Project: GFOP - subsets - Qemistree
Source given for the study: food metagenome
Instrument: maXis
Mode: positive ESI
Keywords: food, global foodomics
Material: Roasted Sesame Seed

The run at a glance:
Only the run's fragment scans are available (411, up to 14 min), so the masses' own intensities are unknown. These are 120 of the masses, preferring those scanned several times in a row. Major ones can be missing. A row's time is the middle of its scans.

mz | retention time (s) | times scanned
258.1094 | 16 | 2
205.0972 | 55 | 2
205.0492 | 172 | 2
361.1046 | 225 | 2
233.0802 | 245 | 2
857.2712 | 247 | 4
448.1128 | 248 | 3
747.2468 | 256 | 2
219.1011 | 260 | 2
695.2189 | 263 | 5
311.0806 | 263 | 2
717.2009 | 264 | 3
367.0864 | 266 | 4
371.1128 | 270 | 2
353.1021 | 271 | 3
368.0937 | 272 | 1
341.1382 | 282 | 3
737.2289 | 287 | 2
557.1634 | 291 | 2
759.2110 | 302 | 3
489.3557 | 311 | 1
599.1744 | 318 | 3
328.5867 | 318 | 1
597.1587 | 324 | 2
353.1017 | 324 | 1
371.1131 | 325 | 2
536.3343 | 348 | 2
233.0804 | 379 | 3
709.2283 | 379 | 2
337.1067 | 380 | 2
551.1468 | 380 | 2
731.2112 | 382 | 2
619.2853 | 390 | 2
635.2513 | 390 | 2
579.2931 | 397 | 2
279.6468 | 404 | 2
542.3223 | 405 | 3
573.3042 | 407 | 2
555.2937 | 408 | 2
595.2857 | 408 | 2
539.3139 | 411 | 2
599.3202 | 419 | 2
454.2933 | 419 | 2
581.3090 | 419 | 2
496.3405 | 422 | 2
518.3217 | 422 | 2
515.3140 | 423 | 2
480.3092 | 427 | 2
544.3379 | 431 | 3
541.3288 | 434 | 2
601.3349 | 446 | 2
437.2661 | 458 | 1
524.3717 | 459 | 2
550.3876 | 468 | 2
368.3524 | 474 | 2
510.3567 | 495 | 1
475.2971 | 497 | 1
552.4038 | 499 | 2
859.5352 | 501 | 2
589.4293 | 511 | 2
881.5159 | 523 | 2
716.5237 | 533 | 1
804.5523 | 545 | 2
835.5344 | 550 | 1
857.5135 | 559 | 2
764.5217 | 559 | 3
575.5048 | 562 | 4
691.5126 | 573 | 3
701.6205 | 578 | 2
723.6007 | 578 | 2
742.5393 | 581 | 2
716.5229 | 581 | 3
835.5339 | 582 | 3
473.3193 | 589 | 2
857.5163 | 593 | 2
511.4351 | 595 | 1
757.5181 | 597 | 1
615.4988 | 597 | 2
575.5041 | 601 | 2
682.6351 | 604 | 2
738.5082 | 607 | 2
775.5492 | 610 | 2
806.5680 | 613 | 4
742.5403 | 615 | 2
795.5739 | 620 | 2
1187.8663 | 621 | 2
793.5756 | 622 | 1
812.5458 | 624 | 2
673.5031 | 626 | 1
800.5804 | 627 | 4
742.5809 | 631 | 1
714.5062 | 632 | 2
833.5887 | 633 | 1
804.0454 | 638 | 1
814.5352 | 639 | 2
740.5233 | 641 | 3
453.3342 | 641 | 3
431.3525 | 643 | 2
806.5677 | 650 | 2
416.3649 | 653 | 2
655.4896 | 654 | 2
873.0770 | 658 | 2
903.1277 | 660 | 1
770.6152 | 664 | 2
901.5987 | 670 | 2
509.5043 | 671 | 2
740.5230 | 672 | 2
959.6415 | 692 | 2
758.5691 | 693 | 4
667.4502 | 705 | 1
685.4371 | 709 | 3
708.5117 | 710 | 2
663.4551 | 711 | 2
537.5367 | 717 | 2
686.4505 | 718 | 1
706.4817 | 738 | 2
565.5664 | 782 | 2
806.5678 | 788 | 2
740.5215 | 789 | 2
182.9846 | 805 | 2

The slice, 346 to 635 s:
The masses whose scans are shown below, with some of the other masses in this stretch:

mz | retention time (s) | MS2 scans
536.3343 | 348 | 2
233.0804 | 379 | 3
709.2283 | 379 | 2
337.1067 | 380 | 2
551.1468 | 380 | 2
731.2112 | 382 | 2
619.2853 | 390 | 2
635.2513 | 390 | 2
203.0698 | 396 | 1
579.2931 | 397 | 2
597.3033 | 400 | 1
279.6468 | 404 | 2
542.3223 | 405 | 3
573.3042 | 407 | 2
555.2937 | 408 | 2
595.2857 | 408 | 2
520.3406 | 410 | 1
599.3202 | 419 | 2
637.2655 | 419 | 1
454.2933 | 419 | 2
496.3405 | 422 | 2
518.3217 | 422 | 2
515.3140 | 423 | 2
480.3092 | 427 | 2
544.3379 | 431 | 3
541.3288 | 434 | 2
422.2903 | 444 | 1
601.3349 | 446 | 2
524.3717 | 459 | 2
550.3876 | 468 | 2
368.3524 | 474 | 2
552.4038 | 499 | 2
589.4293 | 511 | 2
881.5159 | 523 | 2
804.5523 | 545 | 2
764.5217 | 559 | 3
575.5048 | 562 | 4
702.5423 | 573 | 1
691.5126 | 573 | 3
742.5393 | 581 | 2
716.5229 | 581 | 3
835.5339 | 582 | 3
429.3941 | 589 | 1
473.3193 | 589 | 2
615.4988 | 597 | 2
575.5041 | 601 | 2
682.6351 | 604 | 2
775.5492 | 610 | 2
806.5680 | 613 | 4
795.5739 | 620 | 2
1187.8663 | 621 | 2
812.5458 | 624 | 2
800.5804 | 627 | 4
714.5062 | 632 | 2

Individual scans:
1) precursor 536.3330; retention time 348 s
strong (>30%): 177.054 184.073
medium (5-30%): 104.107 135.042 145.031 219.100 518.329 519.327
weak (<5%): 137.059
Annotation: Ion C26H51NO8P+, likely [M+H]+ of C26H50NO8P; structure open. Confidence 0.94. Likely class: Glycerophospholipids.

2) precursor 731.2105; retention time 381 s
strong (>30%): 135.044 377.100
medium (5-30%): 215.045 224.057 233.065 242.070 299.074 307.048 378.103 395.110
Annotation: Ion formula probably C40H36NaO12+. Confidence 0.88.

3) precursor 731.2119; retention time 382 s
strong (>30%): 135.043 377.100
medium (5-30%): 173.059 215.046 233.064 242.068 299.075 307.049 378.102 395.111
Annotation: Ion formula probably C40H36NaO12+. Confidence 0.88.

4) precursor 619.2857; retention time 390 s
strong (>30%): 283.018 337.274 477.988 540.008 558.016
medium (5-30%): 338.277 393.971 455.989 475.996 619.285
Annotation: Probably LPI 18:2, C27H49O12P, as [M+Na]+. Some main peaks are unassigned, so the spectrum may be mixed.

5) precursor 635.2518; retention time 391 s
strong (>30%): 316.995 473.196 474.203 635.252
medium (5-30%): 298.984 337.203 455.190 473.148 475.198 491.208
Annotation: Precursor loses C6H10O5 to 473.196, C6H12O6 to 455.190.

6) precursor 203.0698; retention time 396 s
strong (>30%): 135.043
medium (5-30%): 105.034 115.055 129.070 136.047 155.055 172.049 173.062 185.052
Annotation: Ion C12H11O3+, likely [M+H]+ of C12H10O3; structure open. Confidence 0.77.

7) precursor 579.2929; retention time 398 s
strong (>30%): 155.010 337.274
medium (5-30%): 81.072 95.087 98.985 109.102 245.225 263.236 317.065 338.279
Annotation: Ion formula probably C27H48O11P+. Confidence 0.80. Likely class: Glycerophospholipids.

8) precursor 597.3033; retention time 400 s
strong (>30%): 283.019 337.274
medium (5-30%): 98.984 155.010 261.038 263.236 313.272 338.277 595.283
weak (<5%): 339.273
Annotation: A weak lead: LPI 18:2, C27H49O12P, [M+H]+. Confidence 0.67.

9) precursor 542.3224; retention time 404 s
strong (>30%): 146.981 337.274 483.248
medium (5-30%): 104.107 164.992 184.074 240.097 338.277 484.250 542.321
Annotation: Ion C26H50NNaO7P+, likely [M+Na]+ of C26H50NO7P; structure open. Confidence 0.99. Likely class: Glycerophospholipids.

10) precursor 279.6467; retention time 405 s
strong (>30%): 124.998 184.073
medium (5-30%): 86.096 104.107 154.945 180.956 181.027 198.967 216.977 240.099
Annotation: Not annotated.

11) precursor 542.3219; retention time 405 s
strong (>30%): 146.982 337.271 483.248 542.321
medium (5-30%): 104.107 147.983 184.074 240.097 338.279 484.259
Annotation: Ion C26H50NNaO7P+, likely [M+Na]+ of C26H50NO7P; structure open. Confidence 0.99. Likely class: Glycerophospholipids.

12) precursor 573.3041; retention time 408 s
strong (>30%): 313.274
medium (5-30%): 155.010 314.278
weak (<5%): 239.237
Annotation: Probably LPI 16:0, C25H49O12P, as [M+H]+. Confidence 0.90.

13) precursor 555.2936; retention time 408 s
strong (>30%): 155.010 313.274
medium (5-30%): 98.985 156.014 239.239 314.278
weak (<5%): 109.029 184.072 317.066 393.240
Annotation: Probably LPI 16:0, C25H49O12P, as [M+H-H2O]+. Confidence 0.73.

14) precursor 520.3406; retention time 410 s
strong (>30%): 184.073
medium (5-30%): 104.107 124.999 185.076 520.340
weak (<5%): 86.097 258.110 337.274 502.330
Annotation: Elutes with scan 9, and the two masses fit one molecule, C26H50NO7P, as [M+Na]+ there and [M+H]+ here. [M+H]+ of LPC 18:2, C26H50NO7P (rule-based lipid annotation).

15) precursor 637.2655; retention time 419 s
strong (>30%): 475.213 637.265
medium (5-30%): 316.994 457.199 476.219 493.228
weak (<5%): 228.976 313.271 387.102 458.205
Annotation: Ranked ion formulas (unconfirmed): C30H46NaO11S+ 0.21. Precursor loses C6H10O5 to 475.213, C6H12O6 to 457.199.

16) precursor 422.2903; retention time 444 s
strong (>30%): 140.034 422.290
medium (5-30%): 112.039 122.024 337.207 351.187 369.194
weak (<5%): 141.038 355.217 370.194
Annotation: Ranked ion formulas (unconfirmed): C24H40NO5+ 0.30. Small ions: 140.034 C6H6NO3+, 112.039 C5H6NO2+.

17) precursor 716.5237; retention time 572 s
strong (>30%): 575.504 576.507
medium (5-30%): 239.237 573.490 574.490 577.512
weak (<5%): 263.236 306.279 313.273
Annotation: Fragments are those of a phosphatidylethanolamine. Mass fits PE 34:2, C39H74NO8P, as [M+H]+. Only the total of carbons and double bonds is known.

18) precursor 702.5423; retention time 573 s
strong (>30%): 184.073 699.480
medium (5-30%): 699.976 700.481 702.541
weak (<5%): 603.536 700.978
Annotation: The ion is C39H77NO7P+. Confidence 0.93. Likely class: Glycerophospholipids.

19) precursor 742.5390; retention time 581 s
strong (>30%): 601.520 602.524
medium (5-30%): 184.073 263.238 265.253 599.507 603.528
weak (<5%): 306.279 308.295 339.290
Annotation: The ion is C41H77NO8P+. Confidence 1.00. Likely class: Glycerophospholipids.

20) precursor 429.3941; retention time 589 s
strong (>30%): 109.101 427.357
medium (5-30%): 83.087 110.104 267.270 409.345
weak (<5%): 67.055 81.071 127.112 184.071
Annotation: Ion formula probably C26H53O4+. Confidence 0.63.

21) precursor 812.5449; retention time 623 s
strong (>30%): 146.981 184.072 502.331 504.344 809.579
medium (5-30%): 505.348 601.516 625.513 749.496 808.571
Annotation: Probably PC 36:5;O2, C44H78NO10P, as [M+H]+. Confidence 0.76.

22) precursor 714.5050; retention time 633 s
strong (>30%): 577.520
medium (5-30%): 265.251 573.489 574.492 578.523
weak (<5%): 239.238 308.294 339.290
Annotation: Ion formula probably C39H73NO8P+. Confidence 0.85.

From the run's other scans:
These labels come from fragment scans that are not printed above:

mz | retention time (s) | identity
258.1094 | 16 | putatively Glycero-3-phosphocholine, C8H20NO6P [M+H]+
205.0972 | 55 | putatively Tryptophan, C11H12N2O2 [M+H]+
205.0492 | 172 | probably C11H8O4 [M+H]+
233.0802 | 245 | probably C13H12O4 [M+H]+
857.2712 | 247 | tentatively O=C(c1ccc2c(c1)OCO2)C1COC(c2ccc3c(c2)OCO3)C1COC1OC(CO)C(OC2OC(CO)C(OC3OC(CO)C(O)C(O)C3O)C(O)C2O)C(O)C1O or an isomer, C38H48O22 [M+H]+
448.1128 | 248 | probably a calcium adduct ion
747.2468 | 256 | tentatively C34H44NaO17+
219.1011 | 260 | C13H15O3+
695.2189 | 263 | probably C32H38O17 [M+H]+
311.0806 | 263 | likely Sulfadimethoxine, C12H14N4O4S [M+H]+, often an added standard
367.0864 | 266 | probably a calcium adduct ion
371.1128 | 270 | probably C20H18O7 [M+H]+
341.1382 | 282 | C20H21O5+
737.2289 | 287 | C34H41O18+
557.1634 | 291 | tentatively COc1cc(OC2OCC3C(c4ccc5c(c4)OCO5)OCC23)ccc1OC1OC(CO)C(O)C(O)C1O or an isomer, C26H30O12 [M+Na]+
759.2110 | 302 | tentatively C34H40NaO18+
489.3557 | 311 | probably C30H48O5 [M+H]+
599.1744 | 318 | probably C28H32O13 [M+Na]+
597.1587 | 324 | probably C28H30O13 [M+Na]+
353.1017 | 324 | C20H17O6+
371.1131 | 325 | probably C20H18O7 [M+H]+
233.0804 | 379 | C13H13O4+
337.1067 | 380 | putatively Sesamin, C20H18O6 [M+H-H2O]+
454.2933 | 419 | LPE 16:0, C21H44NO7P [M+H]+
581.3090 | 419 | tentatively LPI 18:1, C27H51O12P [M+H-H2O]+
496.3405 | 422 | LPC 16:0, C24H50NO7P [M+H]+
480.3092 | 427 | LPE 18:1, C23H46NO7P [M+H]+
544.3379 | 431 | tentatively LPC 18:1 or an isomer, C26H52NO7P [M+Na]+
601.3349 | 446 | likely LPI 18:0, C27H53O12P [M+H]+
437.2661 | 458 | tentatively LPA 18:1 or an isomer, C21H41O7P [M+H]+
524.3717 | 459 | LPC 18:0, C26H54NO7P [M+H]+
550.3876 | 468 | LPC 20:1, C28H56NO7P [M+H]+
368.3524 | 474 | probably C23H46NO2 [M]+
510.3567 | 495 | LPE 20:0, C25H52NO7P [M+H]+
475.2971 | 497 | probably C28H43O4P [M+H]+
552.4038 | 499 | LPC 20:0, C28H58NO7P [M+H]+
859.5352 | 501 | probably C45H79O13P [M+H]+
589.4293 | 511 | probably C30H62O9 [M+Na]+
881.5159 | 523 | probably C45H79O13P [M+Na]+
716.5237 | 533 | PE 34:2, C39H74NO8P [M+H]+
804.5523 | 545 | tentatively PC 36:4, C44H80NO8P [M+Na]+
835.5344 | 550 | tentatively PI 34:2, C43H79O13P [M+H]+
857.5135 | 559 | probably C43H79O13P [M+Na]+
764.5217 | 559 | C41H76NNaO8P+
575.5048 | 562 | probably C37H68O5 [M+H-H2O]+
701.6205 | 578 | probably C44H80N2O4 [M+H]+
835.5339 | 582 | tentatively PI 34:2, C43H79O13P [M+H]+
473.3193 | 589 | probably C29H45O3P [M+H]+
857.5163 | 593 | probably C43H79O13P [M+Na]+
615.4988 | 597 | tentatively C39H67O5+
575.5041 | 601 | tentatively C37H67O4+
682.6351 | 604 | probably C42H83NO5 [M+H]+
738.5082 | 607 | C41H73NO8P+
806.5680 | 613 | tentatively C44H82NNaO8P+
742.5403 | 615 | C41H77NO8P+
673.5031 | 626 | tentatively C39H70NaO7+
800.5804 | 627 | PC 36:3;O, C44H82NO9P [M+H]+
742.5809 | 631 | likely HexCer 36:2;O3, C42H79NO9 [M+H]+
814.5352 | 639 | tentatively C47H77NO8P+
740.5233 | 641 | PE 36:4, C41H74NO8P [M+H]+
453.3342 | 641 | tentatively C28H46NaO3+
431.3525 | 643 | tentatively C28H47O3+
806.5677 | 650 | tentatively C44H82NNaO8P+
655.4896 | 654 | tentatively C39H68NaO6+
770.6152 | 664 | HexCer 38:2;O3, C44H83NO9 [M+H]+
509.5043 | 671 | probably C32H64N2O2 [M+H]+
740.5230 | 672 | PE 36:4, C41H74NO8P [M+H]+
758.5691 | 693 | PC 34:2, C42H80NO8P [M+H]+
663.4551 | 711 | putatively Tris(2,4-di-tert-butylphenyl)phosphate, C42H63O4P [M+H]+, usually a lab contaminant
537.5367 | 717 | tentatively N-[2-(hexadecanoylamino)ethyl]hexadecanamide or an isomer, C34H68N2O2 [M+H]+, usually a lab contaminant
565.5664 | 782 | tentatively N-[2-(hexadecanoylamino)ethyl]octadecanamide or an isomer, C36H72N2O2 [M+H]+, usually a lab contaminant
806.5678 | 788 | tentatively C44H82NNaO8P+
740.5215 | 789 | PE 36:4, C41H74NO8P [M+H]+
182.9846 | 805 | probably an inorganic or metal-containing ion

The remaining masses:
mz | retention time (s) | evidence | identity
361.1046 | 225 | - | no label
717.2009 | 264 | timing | probably [M+Na]+ of the molecule that gives 695.2189 (C32H38O17)
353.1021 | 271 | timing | probably [M+H-H2O]+ of the molecule that gives 371.1128 (C20H18O7)
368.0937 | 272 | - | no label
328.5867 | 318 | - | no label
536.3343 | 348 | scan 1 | probably C26H50NO8P [M+H]+
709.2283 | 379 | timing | probably [2M+H]+ of the molecule that gives 337.1067 (putatively Sesamin)
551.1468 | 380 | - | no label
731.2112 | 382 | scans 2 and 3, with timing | probably [2M+Na]+ of the molecule that gives 337.1067 (putatively Sesamin)
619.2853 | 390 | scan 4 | likely LPI 18:2, C27H49O12P [M+Na]+ (the spectrum may be mixed)
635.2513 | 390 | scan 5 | no label
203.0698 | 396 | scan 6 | probably C12H10O3 [M+H]+
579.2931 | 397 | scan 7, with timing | probably [M+H-H2O]+ of the molecule that gives 597.3033 (tentatively LPI 18:2)
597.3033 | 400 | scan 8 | tentatively LPI 18:2, C27H49O12P [M+H]+
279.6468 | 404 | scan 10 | no label
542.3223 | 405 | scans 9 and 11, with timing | probably [M+Na]+ of the molecule that gives 520.3406 (LPC 18:2)
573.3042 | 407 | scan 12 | likely LPI 16:0, C25H49O12P [M+H]+
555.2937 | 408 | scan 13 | likely LPI 16:0, C25H49O12P [M+H-H2O]+
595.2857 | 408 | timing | probably [M+Na]+ of the molecule that gives 573.3042 (likely LPI 16:0)
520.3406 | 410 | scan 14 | LPC 18:2, C26H50NO7P [M+H]+
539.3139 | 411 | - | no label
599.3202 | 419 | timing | probably [M+H]+ of the molecule that gives 581.3090 (tentatively LPI 18:1)
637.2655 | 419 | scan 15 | no label
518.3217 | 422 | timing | probably [M+Na]+ of the molecule that gives 496.3405 (LPC 16:0)
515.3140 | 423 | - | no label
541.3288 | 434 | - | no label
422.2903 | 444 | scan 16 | no label
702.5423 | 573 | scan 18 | C39H77NO7P+
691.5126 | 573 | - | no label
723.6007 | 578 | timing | probably [M+Na]+ of the molecule that gives 701.6205 (C44H80N2O4)
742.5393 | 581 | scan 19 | C41H77NO8P+
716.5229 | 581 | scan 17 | PE 34:2, C39H74NO8P [M+H]+
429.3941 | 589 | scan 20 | tentatively C26H53O4+
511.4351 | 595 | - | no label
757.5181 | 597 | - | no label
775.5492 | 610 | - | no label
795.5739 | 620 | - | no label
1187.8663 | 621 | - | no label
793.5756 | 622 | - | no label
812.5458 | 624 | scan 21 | likely PC 36:5;O2, C44H78NO10P [M+H]+
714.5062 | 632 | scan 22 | tentatively C39H73NO8P+
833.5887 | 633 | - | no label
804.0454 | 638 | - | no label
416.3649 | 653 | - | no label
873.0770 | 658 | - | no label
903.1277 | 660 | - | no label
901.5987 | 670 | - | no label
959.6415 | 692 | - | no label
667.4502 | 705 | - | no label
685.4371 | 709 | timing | probably [M+Na]+ of the molecule that gives 663.4551 (putatively Tris(2,4-di-tert-butylphenyl)phosphate), usually a lab contaminant
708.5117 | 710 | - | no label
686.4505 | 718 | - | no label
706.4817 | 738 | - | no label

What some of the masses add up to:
- At 263 s, 2 masses probably come from one molecule, C32H38O17: 695.2189 [M+H]+ and 717.2009 [M+Na]+.
- At 270 s, 2 masses probably come from one molecule, C20H18O7: 371.1128 [M+H]+ and 353.1021 [M+H-H2O]+.
- At 380 s, 3 masses probably come from one molecule, putatively Sesamin (C20H18O6): 337.1067 [M+H-H2O]+, 709.2283 [2M+H]+ and 731.2112 [2M+Na]+.
- At 400 s, 2 masses probably come from one molecule, tentatively LPI 18:2 (C27H49O12P): 597.3033 [M+H]+ and 579.2931 [M+H-H2O]+.
- At 407 s, 2 masses probably come from one molecule, likely LPI 16:0 (C25H49O12P): 573.3042 [M+H]+ and 595.2857 [M+Na]+.
- At 410 s, 2 masses probably come from one molecule, LPC 18:2 (C26H50NO7P): 520.3406 [M+H]+ and 542.3223 [M+Na]+.
- At 419 s, 2 masses probably come from one molecule, tentatively LPI 18:1 (C27H51O12P): 581.3090 [M+H-H2O]+ and 599.3202 [M+H]+.
- At 422 s, 2 masses probably come from one molecule, LPC 16:0 (C24H50NO7P): 496.3405 [M+H]+ and 518.3217 [M+Na]+.
- At 578 s, 2 masses probably come from one molecule, C44H80N2O4: 701.6205 [M+H]+ and 723.6007 [M+Na]+.
- At 711 s, 2 masses probably come from one molecule, putatively Tris(2,4-di-tert-butylphenyl)phosphate (C42H63O4P), usually a lab contaminant: 663.4551 [M+H]+ and 685.4371 [M+Na]+.